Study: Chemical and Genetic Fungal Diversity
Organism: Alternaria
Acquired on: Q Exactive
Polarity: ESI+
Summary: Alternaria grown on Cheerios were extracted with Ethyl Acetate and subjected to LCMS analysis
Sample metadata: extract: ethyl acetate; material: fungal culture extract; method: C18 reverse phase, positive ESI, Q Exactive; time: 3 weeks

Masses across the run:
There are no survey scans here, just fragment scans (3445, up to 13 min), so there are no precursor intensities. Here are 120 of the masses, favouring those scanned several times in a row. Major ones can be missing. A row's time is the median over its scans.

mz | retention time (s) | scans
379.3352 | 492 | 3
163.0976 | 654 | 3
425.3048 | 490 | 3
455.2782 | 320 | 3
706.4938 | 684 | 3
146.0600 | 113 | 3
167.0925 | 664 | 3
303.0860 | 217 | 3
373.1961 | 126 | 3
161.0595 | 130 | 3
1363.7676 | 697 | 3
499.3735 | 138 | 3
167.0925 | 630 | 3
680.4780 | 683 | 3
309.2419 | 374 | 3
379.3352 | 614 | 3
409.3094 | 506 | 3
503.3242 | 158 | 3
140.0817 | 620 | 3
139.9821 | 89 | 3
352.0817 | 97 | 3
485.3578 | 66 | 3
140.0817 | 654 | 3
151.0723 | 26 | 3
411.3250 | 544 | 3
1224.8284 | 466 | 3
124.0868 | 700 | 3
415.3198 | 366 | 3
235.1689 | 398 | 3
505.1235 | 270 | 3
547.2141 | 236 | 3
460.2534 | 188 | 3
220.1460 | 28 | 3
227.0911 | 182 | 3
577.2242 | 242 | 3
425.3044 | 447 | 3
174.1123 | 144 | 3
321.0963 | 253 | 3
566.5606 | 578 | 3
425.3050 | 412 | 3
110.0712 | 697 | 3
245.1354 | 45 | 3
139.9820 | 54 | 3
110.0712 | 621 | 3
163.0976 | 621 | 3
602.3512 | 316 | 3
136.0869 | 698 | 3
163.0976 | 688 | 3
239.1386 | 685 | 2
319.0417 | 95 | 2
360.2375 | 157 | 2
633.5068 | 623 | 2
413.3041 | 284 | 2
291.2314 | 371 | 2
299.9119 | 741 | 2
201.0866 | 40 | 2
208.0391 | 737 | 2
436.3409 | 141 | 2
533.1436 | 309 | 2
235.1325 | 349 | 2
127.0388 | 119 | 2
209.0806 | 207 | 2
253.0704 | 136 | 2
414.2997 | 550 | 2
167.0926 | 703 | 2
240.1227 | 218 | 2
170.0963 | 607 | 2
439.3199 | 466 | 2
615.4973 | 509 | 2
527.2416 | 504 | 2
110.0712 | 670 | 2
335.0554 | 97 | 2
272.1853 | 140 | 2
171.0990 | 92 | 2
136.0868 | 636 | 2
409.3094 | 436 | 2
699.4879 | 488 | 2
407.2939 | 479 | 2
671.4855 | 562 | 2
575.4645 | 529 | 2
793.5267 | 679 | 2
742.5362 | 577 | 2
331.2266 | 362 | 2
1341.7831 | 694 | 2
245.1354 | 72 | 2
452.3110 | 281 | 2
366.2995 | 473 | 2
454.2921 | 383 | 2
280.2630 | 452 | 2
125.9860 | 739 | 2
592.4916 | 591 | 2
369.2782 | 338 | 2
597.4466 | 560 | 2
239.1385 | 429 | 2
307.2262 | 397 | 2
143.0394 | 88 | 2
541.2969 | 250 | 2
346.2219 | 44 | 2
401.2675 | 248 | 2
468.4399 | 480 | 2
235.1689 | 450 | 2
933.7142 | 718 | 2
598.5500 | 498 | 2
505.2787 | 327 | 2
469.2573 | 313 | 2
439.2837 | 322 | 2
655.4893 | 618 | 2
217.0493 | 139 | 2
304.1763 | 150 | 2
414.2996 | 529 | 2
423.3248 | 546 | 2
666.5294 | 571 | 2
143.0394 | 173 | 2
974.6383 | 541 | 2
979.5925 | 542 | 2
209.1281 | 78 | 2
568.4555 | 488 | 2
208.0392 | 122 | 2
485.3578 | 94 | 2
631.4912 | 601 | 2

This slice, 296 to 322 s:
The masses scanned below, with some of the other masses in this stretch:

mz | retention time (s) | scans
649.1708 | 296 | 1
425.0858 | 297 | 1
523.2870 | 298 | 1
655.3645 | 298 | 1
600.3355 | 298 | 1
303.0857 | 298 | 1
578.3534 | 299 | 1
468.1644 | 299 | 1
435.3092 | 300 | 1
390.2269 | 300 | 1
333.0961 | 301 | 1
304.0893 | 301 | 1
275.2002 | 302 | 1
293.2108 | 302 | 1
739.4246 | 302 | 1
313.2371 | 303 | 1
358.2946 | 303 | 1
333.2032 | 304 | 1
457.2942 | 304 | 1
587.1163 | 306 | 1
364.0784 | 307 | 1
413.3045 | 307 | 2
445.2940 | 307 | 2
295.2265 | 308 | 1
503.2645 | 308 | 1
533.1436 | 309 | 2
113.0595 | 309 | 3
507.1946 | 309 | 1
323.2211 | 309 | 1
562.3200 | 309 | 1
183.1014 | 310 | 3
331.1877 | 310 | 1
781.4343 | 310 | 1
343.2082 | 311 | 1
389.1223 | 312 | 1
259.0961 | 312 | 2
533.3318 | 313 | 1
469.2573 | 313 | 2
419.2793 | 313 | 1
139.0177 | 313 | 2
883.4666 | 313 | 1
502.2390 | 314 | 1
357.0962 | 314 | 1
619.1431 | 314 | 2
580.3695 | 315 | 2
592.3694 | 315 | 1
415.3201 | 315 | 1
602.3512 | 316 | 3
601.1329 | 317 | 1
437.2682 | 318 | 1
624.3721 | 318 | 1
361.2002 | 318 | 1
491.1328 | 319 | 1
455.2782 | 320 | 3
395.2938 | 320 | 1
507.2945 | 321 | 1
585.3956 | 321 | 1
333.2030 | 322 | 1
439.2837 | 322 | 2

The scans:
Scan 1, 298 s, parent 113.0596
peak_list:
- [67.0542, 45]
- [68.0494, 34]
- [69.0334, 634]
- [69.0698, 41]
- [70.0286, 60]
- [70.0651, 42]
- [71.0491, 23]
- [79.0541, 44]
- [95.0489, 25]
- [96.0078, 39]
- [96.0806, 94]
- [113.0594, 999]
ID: Ion formula C6H9O2+; adduct and structure open.
Peaks: 67.0542: C5H7+ loss of CH2O2; 69.0334: C4H5O+ loss of C2H4O; 69.0698: C5H9+ loss of CO2; 113.0594: C6H9O2+ precursor
Structure candidates for C6H10O3 [M+H-H2O]+, most likely first: (Hydroxyethyl)methacrylate, C=C(C)C(=O)OCCO (0.39); something else (0.61)

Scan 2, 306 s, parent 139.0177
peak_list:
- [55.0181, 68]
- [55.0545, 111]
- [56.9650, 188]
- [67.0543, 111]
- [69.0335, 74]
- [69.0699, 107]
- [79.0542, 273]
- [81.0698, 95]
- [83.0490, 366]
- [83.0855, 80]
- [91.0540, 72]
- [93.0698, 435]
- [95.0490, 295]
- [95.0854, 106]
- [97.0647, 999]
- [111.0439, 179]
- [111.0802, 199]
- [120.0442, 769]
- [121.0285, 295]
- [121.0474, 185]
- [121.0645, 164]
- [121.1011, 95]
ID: Likely calcium adduct ion: CaC4H7N2O+. A better scan would help confirm this.

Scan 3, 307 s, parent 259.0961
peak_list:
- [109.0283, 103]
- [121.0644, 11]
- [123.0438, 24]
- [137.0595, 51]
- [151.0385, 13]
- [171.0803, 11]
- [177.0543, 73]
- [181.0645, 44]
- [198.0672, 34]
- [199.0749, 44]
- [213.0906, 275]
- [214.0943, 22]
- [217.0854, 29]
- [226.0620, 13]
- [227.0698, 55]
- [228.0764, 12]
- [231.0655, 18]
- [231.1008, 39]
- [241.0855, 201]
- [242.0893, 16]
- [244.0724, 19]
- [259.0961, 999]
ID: Ion formula C15H15O4+; adduct and structure open.
Peaks: 109.0283: C6H5O2+ loss of C9H10O2; 121.0644: C8H9O+ loss of C7H6O3; 123.0438: C7H7O2+ loss of C8H8O2; 137.0595: C8H9O2+ loss of C7H6O2; 151.0385: C8H7O3+ loss of C7H8O; 171.0803: C12H11O+ loss of C3H4O3; 177.0543: C10H9O3+ loss of C5H6O; 181.0645: C13H9O+ loss of C2H6O3; 198.0672: C13H10O2+•; 199.0749: C13H11O2+ loss of C2H4O2; 213.0906: C14H13O2+ loss of CH2O2; 217.0854: C13H13O3+ loss of C2H2O; 227.0698: C14H11O3+ loss of CH4O; 231.0655: C13H11O4+ loss of C2H4; 231.1008: C14H15O3+ loss of CO; 241.0855: C15H13O3+ loss of H2O; 259.0961: C15H15O4+ precursor

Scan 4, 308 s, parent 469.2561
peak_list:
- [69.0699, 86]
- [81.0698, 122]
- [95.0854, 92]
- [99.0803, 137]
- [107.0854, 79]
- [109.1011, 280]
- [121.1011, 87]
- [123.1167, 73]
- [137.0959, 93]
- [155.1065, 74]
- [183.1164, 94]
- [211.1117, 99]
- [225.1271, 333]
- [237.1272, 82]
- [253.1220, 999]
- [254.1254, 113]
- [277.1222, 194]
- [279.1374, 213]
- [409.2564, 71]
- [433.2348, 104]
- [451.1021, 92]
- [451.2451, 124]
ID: Best ion formula, uncertain: C28H37O6+.
Peaks: 69.0699: C5H9+; 81.0698: C6H9+; 95.0854: C7H11+; 99.0803: C6H11O+; 107.0854: C8H11+; 109.1011: C8H13+; 123.1167: C9H15+; 137.0959: C9H13O+; 155.1065: C9H15O2+; 183.1164: C14H15+; 211.1117: C15H15O+; 225.1271: C16H17O+; 237.1272: C17H17O+; 253.1220: C17H17O2+; 277.1222: C19H17O2+ loss of C9H20O4; 279.1374: C19H19O2+ loss of C9H18O4

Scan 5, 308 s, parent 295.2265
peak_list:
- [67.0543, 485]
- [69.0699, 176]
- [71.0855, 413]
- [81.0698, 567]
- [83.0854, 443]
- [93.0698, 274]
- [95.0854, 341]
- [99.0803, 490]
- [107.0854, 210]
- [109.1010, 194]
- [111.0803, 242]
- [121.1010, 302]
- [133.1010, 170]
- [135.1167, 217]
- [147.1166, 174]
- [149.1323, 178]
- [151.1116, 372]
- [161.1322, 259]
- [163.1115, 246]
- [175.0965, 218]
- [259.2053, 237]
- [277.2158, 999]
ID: Likely formula C18H30O3 ([M+H]+, ion C18H31O3+).
Peaks: 67.0543: C5H7+; 69.0699: C5H9+; 71.0855: C5H11+; 81.0698: C6H9+; 83.0854: C6H11+; 93.0698: C7H9+; 95.0854: C7H11+; 99.0803: C6H11O+ loss of C12H20O2; 107.0854: C8H11+ loss of C10H20O3; 109.1010: C8H13+ loss of C10H18O3; 111.0803: C7H11O+ loss of C11H20O2; 133.1010: C10H13+ loss of C8H18O3; 135.1167: C10H15+ loss of C8H16O3; 147.1166: C11H15+ loss of C7H16O3; 149.1323: C11H17+ loss of C7H14O3; 151.1116: C10H15O+ loss of C8H16O2; 161.1322: C12H17+ loss of C6H14O3; 163.1115: C11H15O+ loss of C7H16O2; 259.2053: C18H27O+ loss of 2 H2O; 277.2158: C18H29O2+ loss of H2O

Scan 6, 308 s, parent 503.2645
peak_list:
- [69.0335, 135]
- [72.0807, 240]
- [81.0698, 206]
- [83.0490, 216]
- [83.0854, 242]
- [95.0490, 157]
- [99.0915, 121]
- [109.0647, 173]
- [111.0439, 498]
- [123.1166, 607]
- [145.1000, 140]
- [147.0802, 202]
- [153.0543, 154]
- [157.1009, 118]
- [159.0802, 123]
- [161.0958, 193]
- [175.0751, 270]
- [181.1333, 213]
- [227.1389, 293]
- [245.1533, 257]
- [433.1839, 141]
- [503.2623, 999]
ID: Best ion formula, uncertain: C28H39O8+. A better scan would help confirm this.
Peaks: 69.0335: C4H5O+; 81.0698: C6H9+; 83.0490: C5H7O+; 83.0854: C6H11+; 95.0490: C6H7O+; 109.0647: C7H9O+; 111.0439: C6H7O2+; 123.1166: C9H15+; 147.0802: C10H11O+; 153.0543: C8H9O3+; 157.1009: C12H13+; 159.0802: C11H11O+; 161.0958: C11H13O+; 175.0751: C11H11O2+; 245.1533: C16H21O2+; 433.1839: C23H29O8+ loss of C5H10; 503.2623: C28H39O8+ precursor

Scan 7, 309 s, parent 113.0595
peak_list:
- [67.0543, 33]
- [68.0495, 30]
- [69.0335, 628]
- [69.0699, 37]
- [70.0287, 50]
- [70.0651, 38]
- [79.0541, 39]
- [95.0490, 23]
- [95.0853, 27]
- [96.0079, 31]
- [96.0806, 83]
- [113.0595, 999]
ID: Tentatively (Hydroxyethyl)methacrylate, C=C(C)C(=O)OCCO (C6H10O3, [M+H-H2O]+).
Peaks: 67.0543: C5H7+ loss of CH2O2; 69.0335: C4H5O+ loss of C2H4O; 69.0699: C5H9+ loss of CO2; 113.0595: C6H9O2+ precursor
Structure candidates for C6H10O3 [M+H-H2O]+, most likely first: (Hydroxyethyl)methacrylate, C=C(C)C(=O)OCCO (0.67); something else (0.33)

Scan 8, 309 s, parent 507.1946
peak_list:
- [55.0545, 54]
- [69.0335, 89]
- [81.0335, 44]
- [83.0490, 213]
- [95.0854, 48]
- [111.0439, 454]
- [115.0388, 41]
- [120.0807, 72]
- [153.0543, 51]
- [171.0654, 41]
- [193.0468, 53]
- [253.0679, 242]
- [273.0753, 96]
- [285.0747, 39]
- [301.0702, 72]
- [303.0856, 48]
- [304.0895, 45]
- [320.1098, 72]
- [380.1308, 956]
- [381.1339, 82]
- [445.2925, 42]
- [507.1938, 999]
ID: By mass alone: 153.0543 C8H9O3+, 120.0807 C8H10N+, 111.0439 C6H7O2+, 83.0490 C5H7O+, 69.0335 C4H5O+, 55.0545 C4H7+. Candidate ion formulas, none certain: C22H32N2NaO10+, score 0.19. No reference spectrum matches.

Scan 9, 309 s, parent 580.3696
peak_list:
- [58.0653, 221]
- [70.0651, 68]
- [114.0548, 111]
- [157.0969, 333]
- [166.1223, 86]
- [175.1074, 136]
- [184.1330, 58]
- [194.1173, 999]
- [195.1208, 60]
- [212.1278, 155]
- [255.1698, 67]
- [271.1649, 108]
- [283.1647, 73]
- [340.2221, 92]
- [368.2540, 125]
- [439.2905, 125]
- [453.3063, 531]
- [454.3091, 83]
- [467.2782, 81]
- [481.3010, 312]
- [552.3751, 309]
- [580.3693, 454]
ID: 3-L-Valinedestruxin B, C29H49N5O7, [M+H]+, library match (level 2). SMILES CCC(C)C1NC(=O)C2CCCN2C(=O)C(CC(C)C)OC(=O)CCNC(=O)C(C)N(C)C(=O)C(C(C)C)NC1=O Isomers are not excluded. Class: Peptidomimetics.
Peaks: 58.0653: C3H8N+; 70.0651: C4H8N+; 114.0548: C5H8NO2+; 157.0969: C7H13N2O2+; 175.1074: C7H15N2O3+; 194.1173: C11H16NO2+; 212.1278: C11H18NO3+; 255.1698: C13H23N2O3+; 271.1649: C13H23N2O4+; 283.1647: C14H23N2O4+; 340.2221: C17H30N3O4+; 368.2540: C19H34N3O4+; 453.3063: C23H41N4O5+ loss of C6H9NO2; 481.3010: C24H41N4O6+ loss of C5H9NO; 552.3751: C28H50N5O6+ loss of CO; 580.3693: C29H50N5O7+ precursor

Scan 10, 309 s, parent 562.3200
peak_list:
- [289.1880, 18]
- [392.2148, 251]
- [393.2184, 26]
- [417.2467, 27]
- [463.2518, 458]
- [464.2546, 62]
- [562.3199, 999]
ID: Likely formula C26H45N5O7 ([M+Na]+, ion C26H45N5NaO7+). Class: Carboxylic acids and derivatives.
Peaks: 417.2467: C20H34N4NaO4+ loss of C6H11NO3; 463.2518: C21H36N4NaO6+ loss of C5H9NO; 562.3199: C26H45N5NaO7+ precursor

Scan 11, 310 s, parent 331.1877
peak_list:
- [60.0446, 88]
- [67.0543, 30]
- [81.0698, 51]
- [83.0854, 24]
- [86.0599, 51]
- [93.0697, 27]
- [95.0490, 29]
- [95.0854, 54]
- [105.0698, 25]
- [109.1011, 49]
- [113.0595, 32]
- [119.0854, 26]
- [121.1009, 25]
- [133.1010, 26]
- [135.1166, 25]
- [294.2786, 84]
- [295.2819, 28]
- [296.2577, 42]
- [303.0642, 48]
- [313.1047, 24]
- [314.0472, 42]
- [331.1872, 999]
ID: Ion formula C18H28NaO4+; adduct and structure open. Another ion of the same compound would help confirm this.
Peaks: 67.0543: C5H7+; 81.0698: C6H9+; 83.0854: C6H11+; 93.0697: C7H9+; 95.0490: C6H7O+; 95.0854: C7H11+; 105.0698: C8H9+; 109.1011: C8H13+; 113.0595: C6H9O2+; 119.0854: C9H11+; 133.1010: C10H13+ loss of C8H15NaO4; 135.1166: C10H15+ loss of C8H13NaO4; 331.1872: C18H28NaO4+ precursor

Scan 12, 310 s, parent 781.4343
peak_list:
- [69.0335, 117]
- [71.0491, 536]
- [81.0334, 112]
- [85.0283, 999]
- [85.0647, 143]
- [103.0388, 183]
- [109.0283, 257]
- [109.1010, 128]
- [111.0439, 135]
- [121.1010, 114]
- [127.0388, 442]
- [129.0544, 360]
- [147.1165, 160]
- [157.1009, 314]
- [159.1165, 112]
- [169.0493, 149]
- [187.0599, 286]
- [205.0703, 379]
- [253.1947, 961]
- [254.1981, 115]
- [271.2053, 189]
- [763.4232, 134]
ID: Likely formula C41H64O14 ([M+H]+, ion C41H65O14+). Class: Steroids and steroid derivatives.
Peaks: 69.0335: C4H5O+; 71.0491: C4H7O+; 81.0334: C5H5O+; 85.0283: C4H5O2+; 85.0647: C5H9O+; 103.0388: C4H7O3+; 109.0283: C6H5O2+; 109.1010: C8H13+; 111.0439: C6H7O2+; 127.0388: C6H7O3+; 129.0544: C6H9O3+; 147.1165: C11H15+; 157.1009: C12H13+; 159.1165: C12H15+; 169.0493: C8H9O4+; 187.0599: C8H11O5+; 205.0703: C8H13O6+; 253.1947: C19H25+; 271.2053: C19H27O+; 763.4232: C41H63O13+ loss of H2O

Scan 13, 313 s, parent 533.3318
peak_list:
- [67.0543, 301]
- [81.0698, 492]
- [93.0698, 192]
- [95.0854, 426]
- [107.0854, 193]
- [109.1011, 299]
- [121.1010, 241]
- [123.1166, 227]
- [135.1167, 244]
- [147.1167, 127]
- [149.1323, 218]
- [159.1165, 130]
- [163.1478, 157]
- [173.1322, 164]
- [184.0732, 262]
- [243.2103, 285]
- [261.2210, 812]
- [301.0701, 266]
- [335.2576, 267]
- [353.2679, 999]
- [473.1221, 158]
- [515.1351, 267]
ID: Likely formula C27H48O10 ([M+H]+, ion C27H49O10+). Class: Fatty Acyls.
Peaks: 67.0543: C5H7+; 81.0698: C6H9+; 93.0698: C7H9+; 95.0854: C7H11+; 107.0854: C8H11+; 109.1011: C8H13+; 123.1166: C9H15+; 135.1167: C10H15+; 147.1167: C11H15+; 149.1323: C11H17+; 159.1165: C12H15+; 163.1478: C12H19+; 173.1322: C13H17+; 243.2103: C18H27+; 261.2210: C18H29O+; 335.2576: C21H35O3+ loss of C6H14O7; 353.2679: C21H37O4+ loss of C6H12O6

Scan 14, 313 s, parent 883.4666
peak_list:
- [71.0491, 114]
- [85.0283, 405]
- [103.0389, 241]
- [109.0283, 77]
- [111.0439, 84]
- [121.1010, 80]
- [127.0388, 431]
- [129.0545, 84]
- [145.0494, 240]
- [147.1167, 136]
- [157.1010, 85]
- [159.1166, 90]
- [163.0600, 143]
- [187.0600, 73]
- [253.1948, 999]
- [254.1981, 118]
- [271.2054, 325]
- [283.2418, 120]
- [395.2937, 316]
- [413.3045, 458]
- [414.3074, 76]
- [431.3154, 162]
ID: Best ion formula, uncertain: C45H71O17+.
Peaks: 71.0491: C4H7O+; 85.0283: C4H5O2+; 103.0389: C4H7O3+; 109.0283: C6H5O2+; 111.0439: C6H7O2+; 127.0388: C6H7O3+; 129.0545: C6H9O3+; 145.0494: C6H9O4+; 147.1167: C11H15+; 157.1010: C12H13+; 159.1166: C12H15+; 163.0600: C6H11O5+; 187.0600: C8H11O5+; 253.1948: C19H25+; 271.2054: C19H27O+; 283.2418: C21H31+; 395.2937: C27H39O2+; 413.3045: C27H41O3+; 431.3154: C27H43O4+

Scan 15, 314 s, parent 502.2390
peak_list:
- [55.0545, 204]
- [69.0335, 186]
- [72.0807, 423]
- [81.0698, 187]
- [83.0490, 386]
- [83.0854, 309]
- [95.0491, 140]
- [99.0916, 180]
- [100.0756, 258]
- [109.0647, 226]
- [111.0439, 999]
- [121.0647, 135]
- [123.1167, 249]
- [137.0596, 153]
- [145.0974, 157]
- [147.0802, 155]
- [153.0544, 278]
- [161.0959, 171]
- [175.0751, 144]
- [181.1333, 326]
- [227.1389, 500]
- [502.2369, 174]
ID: Candidate ion formulas, none certain: C22H36N3O10+, score 0.59. If right, neutral C22H35N3O10, [M+H]+. Assuming C22H36N3O10+: peaks explained: 227.1389 C11H19N2O3+, 181.1333 C10H17N2O+, 175.0751 C11H11O2+, 161.0959 C11H13O+, 153.0544 C8H9O3+, 147.0802 C10H11O+, 145.0974 C6H13N2O2+, 137.0596 C8H9O2+, 123.1167 C9H15+, 121.0647 C8H9O+, 111.0439 C6H7O2+, 109.0647 C7H9O+, 100.0756 C5H10NO+, 99.0916 C5H11N2+, 95.0491 C6H7O+, 83.0854 C6H11+, 83.0490 C5H7O+, 81.0698 C6H9+, 72.0807 C4H10N+, 69.0335 C4H5O+, 55.0545 C4H7+. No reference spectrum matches.

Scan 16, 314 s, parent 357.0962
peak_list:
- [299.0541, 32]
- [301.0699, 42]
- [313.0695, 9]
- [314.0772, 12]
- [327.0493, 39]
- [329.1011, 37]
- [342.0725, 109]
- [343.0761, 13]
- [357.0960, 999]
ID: Ion formula C19H17O7+; adduct and structure open.
Peaks: 299.0541: C16H11O6+ loss of C3H6O; 301.0699: C16H13O6+ loss of C3H4O; 313.0695: C17H13O6+ loss of C2H4O; 314.0772: C17H14O6+•; 327.0493: C17H11O7+ loss of C2H6; 329.1011: C18H17O6+ loss of CO; 342.0725: C18H14O7+•; 357.0960: C19H17O7+ precursor

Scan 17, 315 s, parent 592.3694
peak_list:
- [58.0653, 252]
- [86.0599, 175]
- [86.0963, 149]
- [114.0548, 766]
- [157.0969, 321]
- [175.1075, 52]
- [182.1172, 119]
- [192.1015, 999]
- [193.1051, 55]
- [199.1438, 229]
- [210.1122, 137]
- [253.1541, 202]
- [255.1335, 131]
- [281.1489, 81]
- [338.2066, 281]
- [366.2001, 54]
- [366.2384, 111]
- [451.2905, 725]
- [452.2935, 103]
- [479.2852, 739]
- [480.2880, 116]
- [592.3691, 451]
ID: [M+H]+ of C30H49N5O7; probably Destruxin A4, C=CCC1OC(=O)CCNC(=O)C(C)N(C)C(=O)C(C(C)CC)N(C)C(=O)C(C(C)CC)NC(=O)C2CCCN2C1=O or a near isomer. Class: Peptidomimetics.
Peaks: 58.0653: C3H8N+; 86.0599: C4H8NO+; 86.0963: C5H12N+; 114.0548: C5H8NO2+; 157.0969: C7H13N2O2+; 175.1075: C7H15N2O3+; 182.1172: C10H16NO2+; 192.1015: C11H14NO2+; 199.1438: C10H19N2O2+; 210.1122: C11H16NO3+; 253.1541: C13H21N2O3+; 255.1335: C12H19N2O4+; 281.1489: C14H21N2O4+; 338.2066: C17H28N3O4+; 366.2384: C19H32N3O4+; 451.2905: C23H39N4O5+ loss of C7H11NO2; 479.2852: C24H39N4O6+ loss of C6H11NO; 592.3691: C30H50N5O7+ precursor

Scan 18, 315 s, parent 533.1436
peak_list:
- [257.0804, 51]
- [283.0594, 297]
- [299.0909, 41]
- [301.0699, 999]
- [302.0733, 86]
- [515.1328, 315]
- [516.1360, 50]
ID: Best ion formula, uncertain: C29H25O10+.
Peaks: 257.0804: C15H13O4+; 283.0594: C16H11O5+; 299.0909: C17H15O5+; 301.0699: C16H13O6+; 515.1328: C29H23O9+ loss of H2O

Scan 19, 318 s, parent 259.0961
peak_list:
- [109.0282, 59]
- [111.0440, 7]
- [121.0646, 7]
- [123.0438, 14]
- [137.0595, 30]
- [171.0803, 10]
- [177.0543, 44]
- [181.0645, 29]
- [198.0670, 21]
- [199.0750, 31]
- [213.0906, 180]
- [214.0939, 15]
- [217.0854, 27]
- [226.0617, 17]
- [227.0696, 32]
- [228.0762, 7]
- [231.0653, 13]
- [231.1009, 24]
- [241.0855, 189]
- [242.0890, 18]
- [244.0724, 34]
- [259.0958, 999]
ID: Likely formula C15H14O4 ([M+H]+, ion C15H15O4+).
Peaks: 109.0282: C6H5O2+ loss of C9H10O2; 123.0438: C7H7O2+ loss of C8H8O2; 137.0595: C8H9O2+ loss of C7H6O2; 171.0803: C12H11O+ loss of C3H4O3; 177.0543: C10H9O3+ loss of C5H6O; 181.0645: C13H9O+ loss of C2H6O3; 198.0670: C13H10O2+•; 199.0750: C13H11O2+ loss of C2H4O2; 213.0906: C14H13O2+ loss of CH2O2; 217.0854: C13H13O3+ loss of C2H2O; 227.0696: C14H11O3+ loss of CH4O; 231.0653: C13H11O4+ loss of C2H4; 231.1009: C14H15O3+ loss of CO; 241.0855: C15H13O3+ loss of H2O; 244.0724: C14H12O4+•; 259.0958: C15H15O4+ precursor

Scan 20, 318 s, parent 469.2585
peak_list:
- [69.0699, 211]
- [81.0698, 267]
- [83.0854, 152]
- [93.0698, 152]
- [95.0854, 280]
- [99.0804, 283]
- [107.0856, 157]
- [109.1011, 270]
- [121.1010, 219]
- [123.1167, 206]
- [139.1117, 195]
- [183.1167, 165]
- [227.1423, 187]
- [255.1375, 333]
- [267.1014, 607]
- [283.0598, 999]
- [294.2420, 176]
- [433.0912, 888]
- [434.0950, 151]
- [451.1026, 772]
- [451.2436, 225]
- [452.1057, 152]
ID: Best ion formula, uncertain: C28H37O6+. A better scan would help confirm this.
Peaks: 69.0699: C5H9+; 81.0698: C6H9+; 83.0854: C6H11+; 93.0698: C7H9+; 95.0854: C7H11+; 99.0804: C6H11O+; 107.0856: C8H11+; 109.1011: C8H13+; 123.1167: C9H15+; 139.1117: C9H15O+; 183.1167: C14H15+; 227.1423: C16H19O+; 255.1375: C17H19O2+; 267.1014: C17H15O3+; 283.0598: C16H11O5+ loss of C12H26O

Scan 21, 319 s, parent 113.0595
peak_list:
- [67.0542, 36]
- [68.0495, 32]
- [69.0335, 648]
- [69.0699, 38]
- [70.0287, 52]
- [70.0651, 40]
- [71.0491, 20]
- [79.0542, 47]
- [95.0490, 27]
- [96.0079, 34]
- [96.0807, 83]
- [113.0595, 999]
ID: Ion formula C6H9O2+; adduct and structure open.
Peaks: 67.0542: C5H7+ loss of CH2O2; 69.0335: C4H5O+ loss of C2H4O; 69.0699: C5H9+ loss of CO2; 95.0490: C6H7O+ loss of H2O; 113.0595: C6H9O2+ precursor
Structure candidates for C6H10O3 [M+H-H2O]+, most likely first: (Hydroxyethyl)methacrylate, C=C(C)C(=O)OCCO (0.39); something else (0.61)

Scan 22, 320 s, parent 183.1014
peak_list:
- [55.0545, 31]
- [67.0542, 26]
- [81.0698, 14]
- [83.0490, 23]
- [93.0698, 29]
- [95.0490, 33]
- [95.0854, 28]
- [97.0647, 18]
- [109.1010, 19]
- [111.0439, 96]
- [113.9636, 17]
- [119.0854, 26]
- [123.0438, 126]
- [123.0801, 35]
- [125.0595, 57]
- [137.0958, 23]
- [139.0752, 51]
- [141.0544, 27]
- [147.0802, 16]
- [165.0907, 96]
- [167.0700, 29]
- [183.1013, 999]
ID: Likely formula C10H14O3 ([M+H]+, ion C10H15O3+).
Peaks: 55.0545: C4H7+ loss of C6H8O3; 67.0542: C5H7+ loss of C5H8O3; 81.0698: C6H9+ loss of C4H6O3; 83.0490: C5H7O+ loss of C5H8O2; 93.0698: C7H9+ loss of C3H6O3; 95.0490: C6H7O+ loss of C4H8O2; 95.0854: C7H11+ loss of C3H4O3; 97.0647: C6H9O+ loss of C4H6O2; 109.1010: C8H13+ loss of C2H2O3; 111.0439: C6H7O2+ loss of C4H8O; 119.0854: C9H11+ loss of CH2O2 + H2O; 123.0438: C7H7O2+ loss of C3H8O; 123.0801: C8H11O+ loss of C2H4O2; 125.0595: C7H9O2+ loss of C3H6O; 137.0958: C9H13O+ loss of CH2O2; 139.0752: C8H11O2+ loss of C2H4O; 141.0544: C7H9O3+ loss of C3H6; 147.0802: C10H11O+ loss of 2 H2O; 165.0907: C10H13O2+ loss of H2O; 167.0700: C9H11O3+ loss of CH4; 183.1013: C10H15O3+ precursor

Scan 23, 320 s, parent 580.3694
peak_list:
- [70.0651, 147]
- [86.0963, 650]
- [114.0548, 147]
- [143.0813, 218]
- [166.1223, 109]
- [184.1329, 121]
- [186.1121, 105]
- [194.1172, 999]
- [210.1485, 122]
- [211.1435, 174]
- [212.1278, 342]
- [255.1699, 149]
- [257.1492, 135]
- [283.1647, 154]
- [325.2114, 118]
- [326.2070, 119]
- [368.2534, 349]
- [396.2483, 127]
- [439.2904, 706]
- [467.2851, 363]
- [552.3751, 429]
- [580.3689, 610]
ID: [M+H]+ of C29H49N5O7; probably destruxin B2, CC(C)CC1OC(=O)CCNC(=O)C(C)N(C)C(=O)C(C(C)C)N(C)C(=O)C(C(C)C)NC(=O)C2CCCN2C1=O or a near isomer. Class: Peptidomimetics.
Peaks: 70.0651: C4H8N+; 86.0963: C5H12N+; 114.0548: C5H8NO2+; 143.0813: C6H11N2O2+; 166.1223: C10H16NO+; 184.1329: C10H18NO2+; 186.1121: C9H16NO3+; 194.1172: C11H16NO2+; 210.1485: C12H20NO2+; 211.1435: C11H19N2O2+; 212.1278: C11H18NO3+; 255.1699: C13H23N2O3+; 257.1492: C12H21N2O4+; 283.1647: C14H23N2O4+; 325.2114: C17H29N2O4+; 326.2070: C16H28N3O4+; 368.2534: C19H34N3O4+; 396.2483: C20H34N3O5+ loss of C9H16N2O2; 439.2904: C22H39N4O5+ loss of C7H11NO2; 467.2851: C23H39N4O6+ loss of C6H11NO; 552.3751: C28H50N5O6+ loss of CO; 580.3689: C29H50N5O7+ precursor

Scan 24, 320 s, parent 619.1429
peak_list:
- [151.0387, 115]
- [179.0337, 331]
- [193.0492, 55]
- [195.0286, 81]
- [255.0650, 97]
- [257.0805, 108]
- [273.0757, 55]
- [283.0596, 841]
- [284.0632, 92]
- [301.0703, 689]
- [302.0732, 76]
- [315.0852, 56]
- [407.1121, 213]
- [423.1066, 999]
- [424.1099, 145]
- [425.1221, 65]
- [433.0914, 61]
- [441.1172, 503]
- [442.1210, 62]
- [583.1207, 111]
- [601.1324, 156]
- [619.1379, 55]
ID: Likely formula C32H26O13 ([M+H]+, ion C32H27O13+).
Peaks: 151.0387: C8H7O3+; 179.0337: C9H7O4+; 193.0492: C10H9O4+; 195.0286: C9H7O5+; 255.0650: C15H11O4+; 257.0805: C15H13O4+; 273.0757: C15H13O5+; 283.0596: C16H11O5+; 301.0703: C16H13O6+; 315.0852: C17H15O6+; 407.1121: C23H19O7+; 423.1066: C23H19O8+ loss of C9H8O5; 425.1221: C23H21O8+ loss of C9H6O5; 433.0914: C24H17O8+ loss of C8H10O5; 441.1172: C23H21O9+ loss of C9H6O4; 583.1207: C32H23O11+ loss of 2 H2O; 601.1324: C32H25O12+ loss of H2O; 619.1379: C32H27O13+ precursor

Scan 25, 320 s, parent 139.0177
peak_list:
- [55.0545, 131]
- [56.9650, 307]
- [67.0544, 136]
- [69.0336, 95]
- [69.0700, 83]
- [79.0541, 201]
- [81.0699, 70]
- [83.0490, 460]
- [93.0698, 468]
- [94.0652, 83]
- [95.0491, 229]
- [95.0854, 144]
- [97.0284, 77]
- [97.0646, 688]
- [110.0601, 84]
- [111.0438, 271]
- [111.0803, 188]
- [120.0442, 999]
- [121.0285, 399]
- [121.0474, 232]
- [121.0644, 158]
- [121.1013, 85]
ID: Likely calcium adduct ion: CaC4H7N2O+. A better scan would help confirm this.

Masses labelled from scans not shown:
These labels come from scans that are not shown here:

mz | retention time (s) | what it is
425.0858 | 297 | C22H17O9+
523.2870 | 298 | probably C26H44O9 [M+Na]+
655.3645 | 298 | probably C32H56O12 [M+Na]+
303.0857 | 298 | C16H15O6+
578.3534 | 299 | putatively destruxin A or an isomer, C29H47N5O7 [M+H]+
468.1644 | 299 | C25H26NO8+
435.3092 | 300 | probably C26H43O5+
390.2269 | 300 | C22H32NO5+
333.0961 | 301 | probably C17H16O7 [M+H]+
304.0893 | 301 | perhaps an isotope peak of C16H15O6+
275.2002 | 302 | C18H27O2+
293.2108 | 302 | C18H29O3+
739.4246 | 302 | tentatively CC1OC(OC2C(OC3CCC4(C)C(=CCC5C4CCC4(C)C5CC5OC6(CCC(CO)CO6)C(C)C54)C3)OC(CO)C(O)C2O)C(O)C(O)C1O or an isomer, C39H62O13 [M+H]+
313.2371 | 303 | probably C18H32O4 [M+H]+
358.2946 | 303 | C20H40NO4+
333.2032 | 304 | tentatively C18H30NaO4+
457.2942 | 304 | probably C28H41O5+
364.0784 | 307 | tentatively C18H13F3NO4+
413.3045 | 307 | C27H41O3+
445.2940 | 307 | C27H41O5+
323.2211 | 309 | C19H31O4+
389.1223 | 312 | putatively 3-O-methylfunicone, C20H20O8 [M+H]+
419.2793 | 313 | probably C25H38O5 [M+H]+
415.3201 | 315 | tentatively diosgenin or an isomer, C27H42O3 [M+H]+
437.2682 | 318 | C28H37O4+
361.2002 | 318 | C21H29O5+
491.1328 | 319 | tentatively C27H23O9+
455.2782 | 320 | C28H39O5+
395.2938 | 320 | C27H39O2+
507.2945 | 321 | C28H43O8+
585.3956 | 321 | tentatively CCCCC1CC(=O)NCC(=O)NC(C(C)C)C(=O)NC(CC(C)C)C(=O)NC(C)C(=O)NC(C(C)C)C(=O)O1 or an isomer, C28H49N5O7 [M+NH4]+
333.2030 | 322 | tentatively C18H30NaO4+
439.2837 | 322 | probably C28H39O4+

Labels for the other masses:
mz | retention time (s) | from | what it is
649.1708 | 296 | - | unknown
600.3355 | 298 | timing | probably [M+Na]+ of the molecule that gives 578.3534 (putatively destruxin A or an isomer)
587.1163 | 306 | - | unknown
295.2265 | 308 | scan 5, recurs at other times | probably C18H30O3 [M+H]+ (perhaps background, or a peak's tail)
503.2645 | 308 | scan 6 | tentatively C28H39O8+
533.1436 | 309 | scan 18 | tentatively C29H25O10+
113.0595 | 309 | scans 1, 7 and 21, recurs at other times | tentatively (Hydroxyethyl)methacrylate, C6H10O3 [M+H-H2O]+, usually a lab contaminant (perhaps background, or a peak's tail)
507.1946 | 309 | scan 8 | unknown
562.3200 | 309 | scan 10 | probably C26H45N5O7 [M+Na]+
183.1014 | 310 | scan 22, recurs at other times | probably C10H14O3 [M+H]+ (perhaps background, or a peak's tail)
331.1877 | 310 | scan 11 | probably C18H28NaO4+
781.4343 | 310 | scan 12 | probably C41H64O14 [M+H]+
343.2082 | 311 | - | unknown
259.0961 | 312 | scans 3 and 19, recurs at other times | probably C15H14O4 [M+H]+ (perhaps background, or a peak's tail)
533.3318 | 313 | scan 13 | probably C27H48O10 [M+H]+
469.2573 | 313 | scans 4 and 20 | tentatively C28H37O6+
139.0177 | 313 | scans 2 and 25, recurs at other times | probably a calcium adduct ion (perhaps background, or a peak's tail)
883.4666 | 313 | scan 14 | tentatively C45H71O17+
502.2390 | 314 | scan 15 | unknown
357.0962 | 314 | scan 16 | C19H17O7+
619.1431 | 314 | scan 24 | probably C32H26O13 [M+H]+
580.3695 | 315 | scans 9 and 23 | putatively 3-L-Valinedestruxin B or an isomer, C29H49N5O7 [M+H]+
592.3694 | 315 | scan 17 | likely Destruxin A4 or an isomer, C30H49N5O7 [M+H]+
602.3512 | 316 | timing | probably [M+Na]+ of the molecule that gives 580.3695 (putatively 3-L-Valinedestruxin B or an isomer)
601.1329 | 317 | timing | probably [M+H-H2O]+ of the molecule that gives 619.1431 (C32H26O13)
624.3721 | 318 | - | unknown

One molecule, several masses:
- At 299 s, 2 masses probably come from one molecule, putatively destruxin A or an isomer (C29H47N5O7): 578.3534 [M+H]+ and 600.3355 [M+Na]+.
- At 314 s, 2 masses probably come from one molecule, C32H26O13: 619.1431 [M+H]+ and 601.1329 [M+H-H2O]+.
- At 315 s, 2 masses probably come from one molecule, putatively 3-L-Valinedestruxin B or an isomer (C29H49N5O7): 580.3695 [M+H]+ and 602.3512 [M+Na]+.